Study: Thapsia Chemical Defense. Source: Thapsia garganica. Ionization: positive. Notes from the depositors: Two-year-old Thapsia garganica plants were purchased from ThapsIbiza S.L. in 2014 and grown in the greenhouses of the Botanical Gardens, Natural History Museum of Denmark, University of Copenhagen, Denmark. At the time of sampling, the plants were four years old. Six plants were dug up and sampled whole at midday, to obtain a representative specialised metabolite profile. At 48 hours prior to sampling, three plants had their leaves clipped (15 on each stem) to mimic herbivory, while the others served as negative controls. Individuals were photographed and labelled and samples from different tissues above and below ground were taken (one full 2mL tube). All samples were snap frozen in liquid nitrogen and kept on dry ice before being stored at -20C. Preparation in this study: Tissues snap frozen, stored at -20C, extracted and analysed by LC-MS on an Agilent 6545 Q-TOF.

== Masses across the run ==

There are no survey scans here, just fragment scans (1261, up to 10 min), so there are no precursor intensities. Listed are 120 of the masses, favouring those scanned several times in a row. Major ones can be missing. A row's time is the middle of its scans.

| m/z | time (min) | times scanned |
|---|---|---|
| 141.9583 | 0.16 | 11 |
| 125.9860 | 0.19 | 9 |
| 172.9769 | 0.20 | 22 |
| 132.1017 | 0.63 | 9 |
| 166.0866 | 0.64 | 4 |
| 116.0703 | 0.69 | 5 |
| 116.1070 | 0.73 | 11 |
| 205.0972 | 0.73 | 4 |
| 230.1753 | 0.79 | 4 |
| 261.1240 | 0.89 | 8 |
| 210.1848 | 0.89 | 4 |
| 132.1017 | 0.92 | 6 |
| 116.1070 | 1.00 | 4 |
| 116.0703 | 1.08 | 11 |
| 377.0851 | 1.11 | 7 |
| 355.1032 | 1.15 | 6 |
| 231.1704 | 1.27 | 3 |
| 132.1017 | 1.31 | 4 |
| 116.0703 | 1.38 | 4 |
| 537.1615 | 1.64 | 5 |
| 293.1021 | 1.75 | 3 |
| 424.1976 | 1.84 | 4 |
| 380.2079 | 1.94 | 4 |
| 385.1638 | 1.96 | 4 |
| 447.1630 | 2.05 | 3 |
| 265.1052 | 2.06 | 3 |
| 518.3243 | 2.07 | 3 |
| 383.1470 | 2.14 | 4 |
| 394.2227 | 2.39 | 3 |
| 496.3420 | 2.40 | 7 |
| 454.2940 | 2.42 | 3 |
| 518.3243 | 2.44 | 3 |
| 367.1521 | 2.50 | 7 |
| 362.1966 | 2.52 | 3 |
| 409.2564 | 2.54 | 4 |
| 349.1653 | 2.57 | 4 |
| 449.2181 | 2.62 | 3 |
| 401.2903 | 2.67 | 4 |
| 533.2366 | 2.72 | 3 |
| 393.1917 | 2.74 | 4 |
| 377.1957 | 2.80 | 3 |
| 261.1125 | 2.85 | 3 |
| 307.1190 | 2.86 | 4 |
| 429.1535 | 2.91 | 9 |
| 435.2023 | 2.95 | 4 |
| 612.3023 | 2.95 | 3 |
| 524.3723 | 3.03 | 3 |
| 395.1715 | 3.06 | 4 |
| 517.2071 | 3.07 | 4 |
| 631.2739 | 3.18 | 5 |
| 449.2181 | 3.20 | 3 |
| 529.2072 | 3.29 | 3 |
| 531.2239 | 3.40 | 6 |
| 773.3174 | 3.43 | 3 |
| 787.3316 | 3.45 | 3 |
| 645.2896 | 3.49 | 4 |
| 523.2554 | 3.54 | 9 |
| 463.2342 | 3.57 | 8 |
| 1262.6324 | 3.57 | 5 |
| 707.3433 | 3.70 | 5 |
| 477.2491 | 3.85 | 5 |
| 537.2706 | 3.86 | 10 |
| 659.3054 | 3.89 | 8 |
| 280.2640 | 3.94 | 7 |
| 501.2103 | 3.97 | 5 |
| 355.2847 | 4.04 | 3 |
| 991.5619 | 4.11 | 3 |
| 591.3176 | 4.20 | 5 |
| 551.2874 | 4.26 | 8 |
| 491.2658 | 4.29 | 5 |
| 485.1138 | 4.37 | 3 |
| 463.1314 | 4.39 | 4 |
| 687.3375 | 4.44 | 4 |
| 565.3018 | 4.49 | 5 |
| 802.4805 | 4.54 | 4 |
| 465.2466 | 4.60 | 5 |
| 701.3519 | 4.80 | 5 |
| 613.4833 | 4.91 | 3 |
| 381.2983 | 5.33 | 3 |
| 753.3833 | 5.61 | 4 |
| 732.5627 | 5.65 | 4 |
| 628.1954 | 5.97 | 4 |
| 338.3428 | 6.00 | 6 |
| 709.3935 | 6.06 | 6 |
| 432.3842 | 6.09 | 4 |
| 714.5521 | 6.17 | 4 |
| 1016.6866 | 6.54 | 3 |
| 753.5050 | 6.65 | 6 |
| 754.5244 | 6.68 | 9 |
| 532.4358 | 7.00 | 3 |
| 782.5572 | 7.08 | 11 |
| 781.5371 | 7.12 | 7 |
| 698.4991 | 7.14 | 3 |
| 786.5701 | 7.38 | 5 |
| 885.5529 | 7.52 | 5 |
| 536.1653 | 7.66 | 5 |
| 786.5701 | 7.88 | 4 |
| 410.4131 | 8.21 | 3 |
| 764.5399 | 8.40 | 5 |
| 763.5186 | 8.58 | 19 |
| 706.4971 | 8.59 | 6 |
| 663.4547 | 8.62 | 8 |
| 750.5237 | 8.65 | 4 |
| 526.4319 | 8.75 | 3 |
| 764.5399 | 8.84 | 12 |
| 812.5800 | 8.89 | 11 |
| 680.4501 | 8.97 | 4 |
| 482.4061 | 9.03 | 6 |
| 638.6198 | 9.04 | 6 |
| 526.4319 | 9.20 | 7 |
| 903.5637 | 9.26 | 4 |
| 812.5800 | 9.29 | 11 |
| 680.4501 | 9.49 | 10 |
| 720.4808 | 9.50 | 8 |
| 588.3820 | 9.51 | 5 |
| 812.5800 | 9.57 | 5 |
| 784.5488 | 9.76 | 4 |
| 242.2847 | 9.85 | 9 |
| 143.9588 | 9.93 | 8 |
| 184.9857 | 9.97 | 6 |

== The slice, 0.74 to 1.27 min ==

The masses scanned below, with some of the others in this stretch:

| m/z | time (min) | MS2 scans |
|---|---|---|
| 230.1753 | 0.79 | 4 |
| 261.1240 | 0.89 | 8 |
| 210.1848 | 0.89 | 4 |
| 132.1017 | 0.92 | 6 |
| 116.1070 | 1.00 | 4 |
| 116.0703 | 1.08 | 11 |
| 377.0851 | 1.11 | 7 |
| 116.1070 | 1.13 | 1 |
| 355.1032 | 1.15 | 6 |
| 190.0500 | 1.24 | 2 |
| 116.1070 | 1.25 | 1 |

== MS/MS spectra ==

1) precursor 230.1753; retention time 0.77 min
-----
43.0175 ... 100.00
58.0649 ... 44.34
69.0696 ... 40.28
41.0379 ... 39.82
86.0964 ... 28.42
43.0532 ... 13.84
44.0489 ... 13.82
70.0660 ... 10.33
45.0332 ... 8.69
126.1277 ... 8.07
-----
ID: C12H24NO3+; most likely C12H23NO3 as [M+H]+. No structure assigned. Class: Carboxylic acids and derivatives.
Assigned peaks:
m/z 126.1277 C8H16N+
m/z 86.0964 C5H12N+
m/z 70.0660 C4H8N+
m/z 69.0696 C5H9+
m/z 58.0649 C3H8N+
m/z 45.0332 C2H5O+
m/z 44.0489 C2H6N+
m/z 43.0532 C3H7+
m/z 43.0175 C2H3O+
m/z 41.0379 C3H5+

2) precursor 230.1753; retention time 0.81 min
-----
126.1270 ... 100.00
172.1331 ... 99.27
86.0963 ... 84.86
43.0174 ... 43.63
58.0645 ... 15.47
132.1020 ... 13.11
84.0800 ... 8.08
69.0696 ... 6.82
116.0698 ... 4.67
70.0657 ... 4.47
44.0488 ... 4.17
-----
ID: C12H24NO3+; most likely C12H23NO3 as [M+H]+. No structure assigned.
Assigned peaks:
m/z 172.1331 C9H18NO2+ (loss of C3H6O)
m/z 132.1020 C6H14NO2+ (loss of C6H10O)
m/z 126.1270 C8H16N+
m/z 116.0698 C5H10NO2+
m/z 86.0963 C5H12N+
m/z 84.0800 C5H10N+
m/z 70.0657 C4H8N+
m/z 69.0696 C5H9+
m/z 58.0645 C3H8N+
m/z 44.0488 C2H6N+
m/z 43.0174 C2H3O+
Ranked candidates for C12H23NO3 [M+H]+:
4-methyl-2-[(2-methyl-4-oxopentan-2-yl)amino]pentanoic acid, CC(=O)CC(C)(C)NC(CC(C)C)C(=O)O: 0.08
CCC(C)C(NC(C)(C)CC(C)=O)C(=O)O (in silico): 0.05
other: 0.87

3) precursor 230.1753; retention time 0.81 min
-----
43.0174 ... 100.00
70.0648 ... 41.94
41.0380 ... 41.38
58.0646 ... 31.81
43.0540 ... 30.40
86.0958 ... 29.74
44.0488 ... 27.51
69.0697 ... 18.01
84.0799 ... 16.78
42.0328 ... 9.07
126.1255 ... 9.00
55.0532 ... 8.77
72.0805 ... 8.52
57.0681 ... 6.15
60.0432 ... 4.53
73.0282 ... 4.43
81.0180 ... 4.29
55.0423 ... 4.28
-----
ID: C12H24NO3+; most likely C12H23NO3 as [M+H]+. No structure assigned.
Assigned peaks:
m/z 86.0958 C5H12N+
m/z 84.0799 C5H10N+
m/z 73.0282 C3H5O2+
m/z 72.0805 C4H10N+
m/z 70.0648 C4H8N+
m/z 69.0697 C5H9+
m/z 60.0432 C2H6NO+
m/z 58.0646 C3H8N+
m/z 55.0532 C4H7+
m/z 44.0488 C2H6N+
m/z 43.0540 C3H7+
m/z 43.0174 C2H3O+
m/z 42.0328 C2H4N+
m/z 41.0380 C3H5+

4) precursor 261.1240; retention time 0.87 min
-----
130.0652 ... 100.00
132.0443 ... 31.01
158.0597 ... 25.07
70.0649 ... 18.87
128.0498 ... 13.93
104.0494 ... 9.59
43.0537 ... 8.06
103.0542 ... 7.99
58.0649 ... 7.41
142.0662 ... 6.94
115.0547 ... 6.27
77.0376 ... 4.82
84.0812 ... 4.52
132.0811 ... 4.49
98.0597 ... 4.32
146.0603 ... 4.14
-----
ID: C14H17N2O3+; most likely C14H16N2O3 as [M+H]+. No structure assigned.
Assigned peaks:
m/z 158.0597 C10H8NO+
m/z 146.0603 C9H8NO+
m/z 132.0811 C9H10N+
m/z 132.0443 C8H6NO+
m/z 130.0652 C9H8N+
m/z 128.0498 C9H6N+
m/z 115.0547 C9H7+
m/z 104.0494 C7H6N+
m/z 103.0542 C8H7+
m/z 98.0597 C5H8NO+
m/z 84.0812 C5H10N+
m/z 77.0376 C6H5+
m/z 70.0649 C4H8N+
m/z 58.0649 C3H8N+
m/z 43.0537 C3H7+

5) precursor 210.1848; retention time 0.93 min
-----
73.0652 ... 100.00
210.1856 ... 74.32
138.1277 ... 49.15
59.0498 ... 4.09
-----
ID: Ion formula C13H24NO+; adduct and structure open.
Assigned peaks:
m/z 210.1856 C13H24NO+ precursor
m/z 138.1277 C9H16N+ (loss of C4H8O)
m/z 73.0652 C4H9O+
m/z 59.0498 C3H7O+

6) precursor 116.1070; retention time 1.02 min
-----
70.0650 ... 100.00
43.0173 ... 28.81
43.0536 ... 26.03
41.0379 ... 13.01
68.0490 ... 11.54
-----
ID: Ion formula C6H14NO+; adduct and structure open.
Assigned peaks:
m/z 70.0650 C4H8N+ (loss of C2H6O)
m/z 68.0490 C4H6N+
m/z 43.0536 C3H7+ (loss of C3H7NO)
m/z 43.0173 C2H3O+ (loss of C4H11N)
m/z 41.0379 C3H5+ (loss of C3H9NO)

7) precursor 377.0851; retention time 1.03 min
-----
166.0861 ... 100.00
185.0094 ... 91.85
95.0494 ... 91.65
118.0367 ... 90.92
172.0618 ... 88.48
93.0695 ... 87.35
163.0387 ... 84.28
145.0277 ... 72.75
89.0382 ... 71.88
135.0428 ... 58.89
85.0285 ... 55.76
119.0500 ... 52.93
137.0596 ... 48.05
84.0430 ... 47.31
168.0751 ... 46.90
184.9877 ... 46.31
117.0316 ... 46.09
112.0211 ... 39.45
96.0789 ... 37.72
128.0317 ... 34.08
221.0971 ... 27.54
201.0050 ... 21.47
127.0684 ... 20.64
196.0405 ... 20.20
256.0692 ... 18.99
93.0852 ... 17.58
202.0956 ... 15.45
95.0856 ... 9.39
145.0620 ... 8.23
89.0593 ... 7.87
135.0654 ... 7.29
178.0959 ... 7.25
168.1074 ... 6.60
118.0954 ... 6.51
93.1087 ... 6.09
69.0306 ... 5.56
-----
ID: C16H18NaO9+; most likely C16H18O9 as [M+Na]+. No structure assigned.
Assigned peaks:
m/z 256.0692 C13H13NaO4+•
m/z 202.0956 C11H15NaO2+•
m/z 163.0387 C9H7O3+
m/z 145.0620 C8H10NaO+
m/z 145.0277 C9H5O2+
m/z 137.0596 C8H9O2+
m/z 135.0654 C5H11O4+
m/z 135.0428 C8H7O2+
m/z 119.0500 C8H7O+
m/z 117.0316 C6H6NaO+
m/z 95.0856 C7H11+
m/z 95.0494 C6H7O+
m/z 93.0695 C7H9+
m/z 89.0593 C4H9O2+
m/z 89.0382 C7H5+
m/z 85.0285 C4H5O2+
m/z 69.0306 C2H6NaO+

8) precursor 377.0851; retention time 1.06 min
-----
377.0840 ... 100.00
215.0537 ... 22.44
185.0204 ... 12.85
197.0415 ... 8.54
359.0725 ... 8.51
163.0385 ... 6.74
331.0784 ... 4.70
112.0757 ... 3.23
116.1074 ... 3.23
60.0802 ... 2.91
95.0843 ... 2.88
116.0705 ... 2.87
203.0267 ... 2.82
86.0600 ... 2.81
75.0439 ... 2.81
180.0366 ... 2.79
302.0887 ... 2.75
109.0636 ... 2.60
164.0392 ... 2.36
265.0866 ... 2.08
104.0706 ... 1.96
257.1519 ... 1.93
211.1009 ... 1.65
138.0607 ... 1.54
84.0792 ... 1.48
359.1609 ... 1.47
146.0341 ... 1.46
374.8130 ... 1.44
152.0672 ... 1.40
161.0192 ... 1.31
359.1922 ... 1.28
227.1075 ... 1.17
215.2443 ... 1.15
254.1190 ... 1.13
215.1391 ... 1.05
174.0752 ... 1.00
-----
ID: [M+Na]+ of C16H18O9; a weak lead is Chlorogenic Acid, O=C(C=Cc1ccc(O)c(O)c1)OC1CC(O)(C(=O)O)CC(O)C1O or something close to it.
Assigned peaks:
m/z 377.0840 C16H18NaO9+ precursor
m/z 359.0725 C16H16NaO8+ (loss of H2O)
m/z 331.0784 C15H16NaO7+ (loss of CH2O2)
m/z 197.0415 C7H10NaO5+
m/z 185.0204 C9H6NaO3+
m/z 163.0385 C9H7O3+
m/z 109.0636 C7H9O+
m/z 95.0843 C7H11+
m/z 75.0439 C3H7O2+
Ranked candidates for C16H18O9 [M+Na]+:
Chlorogenic Acid, O=C(C=Cc1ccc(O)c(O)c1)OC1CC(O)(C(=O)O)CC(O)C1O: 0.10
O=C(C=Cc1ccc(O)c(O)c1)OC1CC(O)CC(O)(C(=O)O)C1O: 0.05
O=COC1(O)CC(O)C(OC(=O)C=Cc2ccc(O)c(O)c2)C(O)C1: 0.04
1-Caffeoylquinic acid, O=C(C=Cc1ccc(O)c(O)c1)OC1(C(=O)O)CC(O)C(O)C(O)C1: 0.03
CC1OC(O)(C(=O)O)CC(OC(=O)C=Cc2ccc(O)c(O)c2)C1O: 0.03
other: 0.75

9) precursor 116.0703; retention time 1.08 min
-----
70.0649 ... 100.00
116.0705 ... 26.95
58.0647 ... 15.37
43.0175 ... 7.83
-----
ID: Likely Proline, O=C(O)C1CCCN1 (C5H9NO2, [M+H]+).
Assigned peaks:
m/z 116.0705 C5H10NO2+ precursor
m/z 70.0649 C4H8N+ pyrrolinium (proline/pyrrolidine immonium)
m/z 58.0647 C3H8N+ (loss of C2H2O2)
m/z 43.0175 C2H3O+ (loss of C3H7NO)
Ranked candidates for C5H9NO2 [M+H]+:
Proline, O=C(O)C1CCCN1: 0.82
other: 0.18

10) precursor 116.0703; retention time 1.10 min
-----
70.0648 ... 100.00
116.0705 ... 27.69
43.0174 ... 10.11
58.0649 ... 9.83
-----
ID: Likely Proline, O=C(O)C1CCCN1 (C5H9NO2, [M+H]+).
Assigned peaks:
m/z 116.0705 C5H10NO2+ precursor
m/z 70.0648 C4H8N+ pyrrolinium (proline/pyrrolidine immonium)
m/z 58.0649 C3H8N+ (loss of C2H2O2)
m/z 43.0174 C2H3O+ (loss of C3H7NO)
Ranked candidates for C5H9NO2 [M+H]+:
Proline, O=C(O)C1CCCN1: 0.82
other: 0.18

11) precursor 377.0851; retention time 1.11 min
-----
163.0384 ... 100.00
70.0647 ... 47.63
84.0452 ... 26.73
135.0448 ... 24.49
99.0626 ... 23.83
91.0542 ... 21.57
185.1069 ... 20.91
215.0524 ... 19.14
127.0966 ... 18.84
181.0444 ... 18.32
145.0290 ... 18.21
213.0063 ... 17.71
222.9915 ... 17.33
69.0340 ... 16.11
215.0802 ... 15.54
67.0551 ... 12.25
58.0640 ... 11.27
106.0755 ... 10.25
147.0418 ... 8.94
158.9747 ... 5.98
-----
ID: Fragments with one fitting formula: 91.0542 C7H7+, 84.0452 C4H6NO+, 70.0647 C4H8N+, 69.0340 C4H5O+, 67.0551 C5H7+, 58.0640 C3H8N+. Possible markers: 91.0542 (benzyl or tropylium), 84.0452 (glutamate or glutamine fragment), 70.0647 (proline immonium).

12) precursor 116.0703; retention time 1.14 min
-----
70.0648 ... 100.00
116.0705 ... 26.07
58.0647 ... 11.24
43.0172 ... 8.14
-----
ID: Likely Proline, O=C(O)C1CCCN1 (C5H9NO2, [M+H]+).
Assigned peaks:
m/z 116.0705 C5H10NO2+ precursor
m/z 70.0648 C4H8N+ pyrrolinium (proline/pyrrolidine immonium)
m/z 58.0647 C3H8N+ (loss of C2H2O2)
m/z 43.0172 C2H3O+ (loss of C3H7NO)
Ranked candidates for C5H9NO2 [M+H]+:
Proline, O=C(O)C1CCCN1: 0.82
other: 0.18

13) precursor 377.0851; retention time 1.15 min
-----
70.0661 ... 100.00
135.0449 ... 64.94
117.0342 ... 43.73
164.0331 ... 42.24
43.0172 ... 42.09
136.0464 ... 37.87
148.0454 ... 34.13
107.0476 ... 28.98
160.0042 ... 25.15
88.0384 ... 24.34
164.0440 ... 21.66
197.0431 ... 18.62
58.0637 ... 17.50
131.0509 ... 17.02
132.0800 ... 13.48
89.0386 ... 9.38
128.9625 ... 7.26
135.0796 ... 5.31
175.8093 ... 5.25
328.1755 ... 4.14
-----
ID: Fragments with one fitting formula: 132.0800 C9H10N+, 89.0386 C7H5+, 88.0384 C3H6NO2+, 70.0661 C4H8N+, 43.0172 C2H3O+. Possible markers: 70.0661 (proline immonium).

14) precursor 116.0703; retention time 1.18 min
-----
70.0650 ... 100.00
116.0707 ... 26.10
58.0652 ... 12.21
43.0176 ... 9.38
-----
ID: Likely Proline, O=C(O)C1CCCN1 (C5H9NO2, [M+H]+). Class: Carboxylic acids and derivatives.
Assigned peaks:
m/z 116.0707 C5H10NO2+ precursor
m/z 70.0650 C4H8N+ pyrrolinium (proline/pyrrolidine immonium)
m/z 58.0652 C3H8N+ (loss of C2H2O2)
m/z 43.0176 C2H3O+ (loss of C3H7NO)
Ranked candidates for C5H9NO2 [M+H]+:
Proline, O=C(O)C1CCCN1: 0.82
other: 0.18

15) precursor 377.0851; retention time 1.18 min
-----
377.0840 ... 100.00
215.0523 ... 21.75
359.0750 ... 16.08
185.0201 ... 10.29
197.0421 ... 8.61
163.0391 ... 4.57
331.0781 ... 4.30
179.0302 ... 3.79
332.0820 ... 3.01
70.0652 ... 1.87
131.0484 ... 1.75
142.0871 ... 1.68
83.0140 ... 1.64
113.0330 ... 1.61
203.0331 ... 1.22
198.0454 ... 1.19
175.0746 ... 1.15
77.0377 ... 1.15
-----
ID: Tentative: Chlorogenic Acid (C16H18O9, [M+Na]+), O=C(C=Cc1ccc(O)c(O)c1)OC1CC(O)(C(=O)O)CC(O)C1O, or a close isomer.
Assigned peaks:
m/z 377.0840 C16H18NaO9+ precursor
m/z 359.0750 C16H16NaO8+ (loss of H2O)
m/z 215.0523 C7H12NaO6+
m/z 197.0421 C7H10NaO5+
m/z 185.0201 C9H6NaO3+
m/z 179.0302 C7H8NaO4+
m/z 163.0391 C9H7O3+

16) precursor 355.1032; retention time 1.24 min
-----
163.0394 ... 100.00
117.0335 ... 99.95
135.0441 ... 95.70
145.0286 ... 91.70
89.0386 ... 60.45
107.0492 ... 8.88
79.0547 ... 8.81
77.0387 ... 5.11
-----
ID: Elutes with scan 8, and together they fit one molecule, C16H18O9, as [M+Na]+ there and [M+H]+ here. Likely Chlorogenic Acid, O=C(C=Cc1ccc(O)c(O)c1)OC1CC(O)(C(=O)O)CC(O)C1O (C16H18O9, [M+H]+). Class: Cinnamic acids and derivatives.
Assigned peaks:
m/z 163.0394 C9H7O3+ caffeoyl acylium
m/z 145.0286 C9H5O2+
m/z 135.0441 C8H7O2+ (*C=Cc1ccc(O)c(O)c1)
m/z 117.0335 C8H5O+
m/z 107.0492 C7H7O+
m/z 89.0386 C7H5+
m/z 79.0547 C6H7+
m/z 77.0387 C6H5+ phenyl
Ranked candidates for C16H18O9 [M+H]+:
Chlorogenic Acid, O=C(C=Cc1ccc(O)c(O)c1)OC1CC(O)(C(=O)O)CC(O)C1O: 0.86
Cryptochlorogenic acid, O=C(C=Cc1ccc(O)c(O)c1)OC1C(O)CC(O)(C(=O)O)CC1O: 0.04
other: 0.10

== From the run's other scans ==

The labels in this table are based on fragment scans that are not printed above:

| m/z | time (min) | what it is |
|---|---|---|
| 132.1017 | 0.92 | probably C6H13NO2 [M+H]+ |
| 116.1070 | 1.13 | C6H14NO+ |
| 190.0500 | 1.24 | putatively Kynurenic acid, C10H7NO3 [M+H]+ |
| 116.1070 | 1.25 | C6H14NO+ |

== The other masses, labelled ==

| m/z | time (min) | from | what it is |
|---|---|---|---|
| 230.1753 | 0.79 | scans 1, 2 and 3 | probably C12H23NO3 [M+H]+ |
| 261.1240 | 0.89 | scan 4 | probably C14H16N2O3 [M+H]+ |
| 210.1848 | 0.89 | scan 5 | C13H24NO+ |
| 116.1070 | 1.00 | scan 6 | C6H14NO+ |
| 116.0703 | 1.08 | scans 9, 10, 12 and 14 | likely Proline, C5H9NO2 [M+H]+ |
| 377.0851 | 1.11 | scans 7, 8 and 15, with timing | probably [M+Na]+ of the molecule that gives 355.1032 (likely Chlorogenic Acid) |
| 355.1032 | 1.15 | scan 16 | likely Chlorogenic Acid, C16H18O9 [M+H]+ |

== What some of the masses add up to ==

- At 1.15 min, 2 masses probably come from one molecule, likely Chlorogenic Acid (C16H18O9): 355.1032 [M+H]+ and 377.0851 [M+Na]+.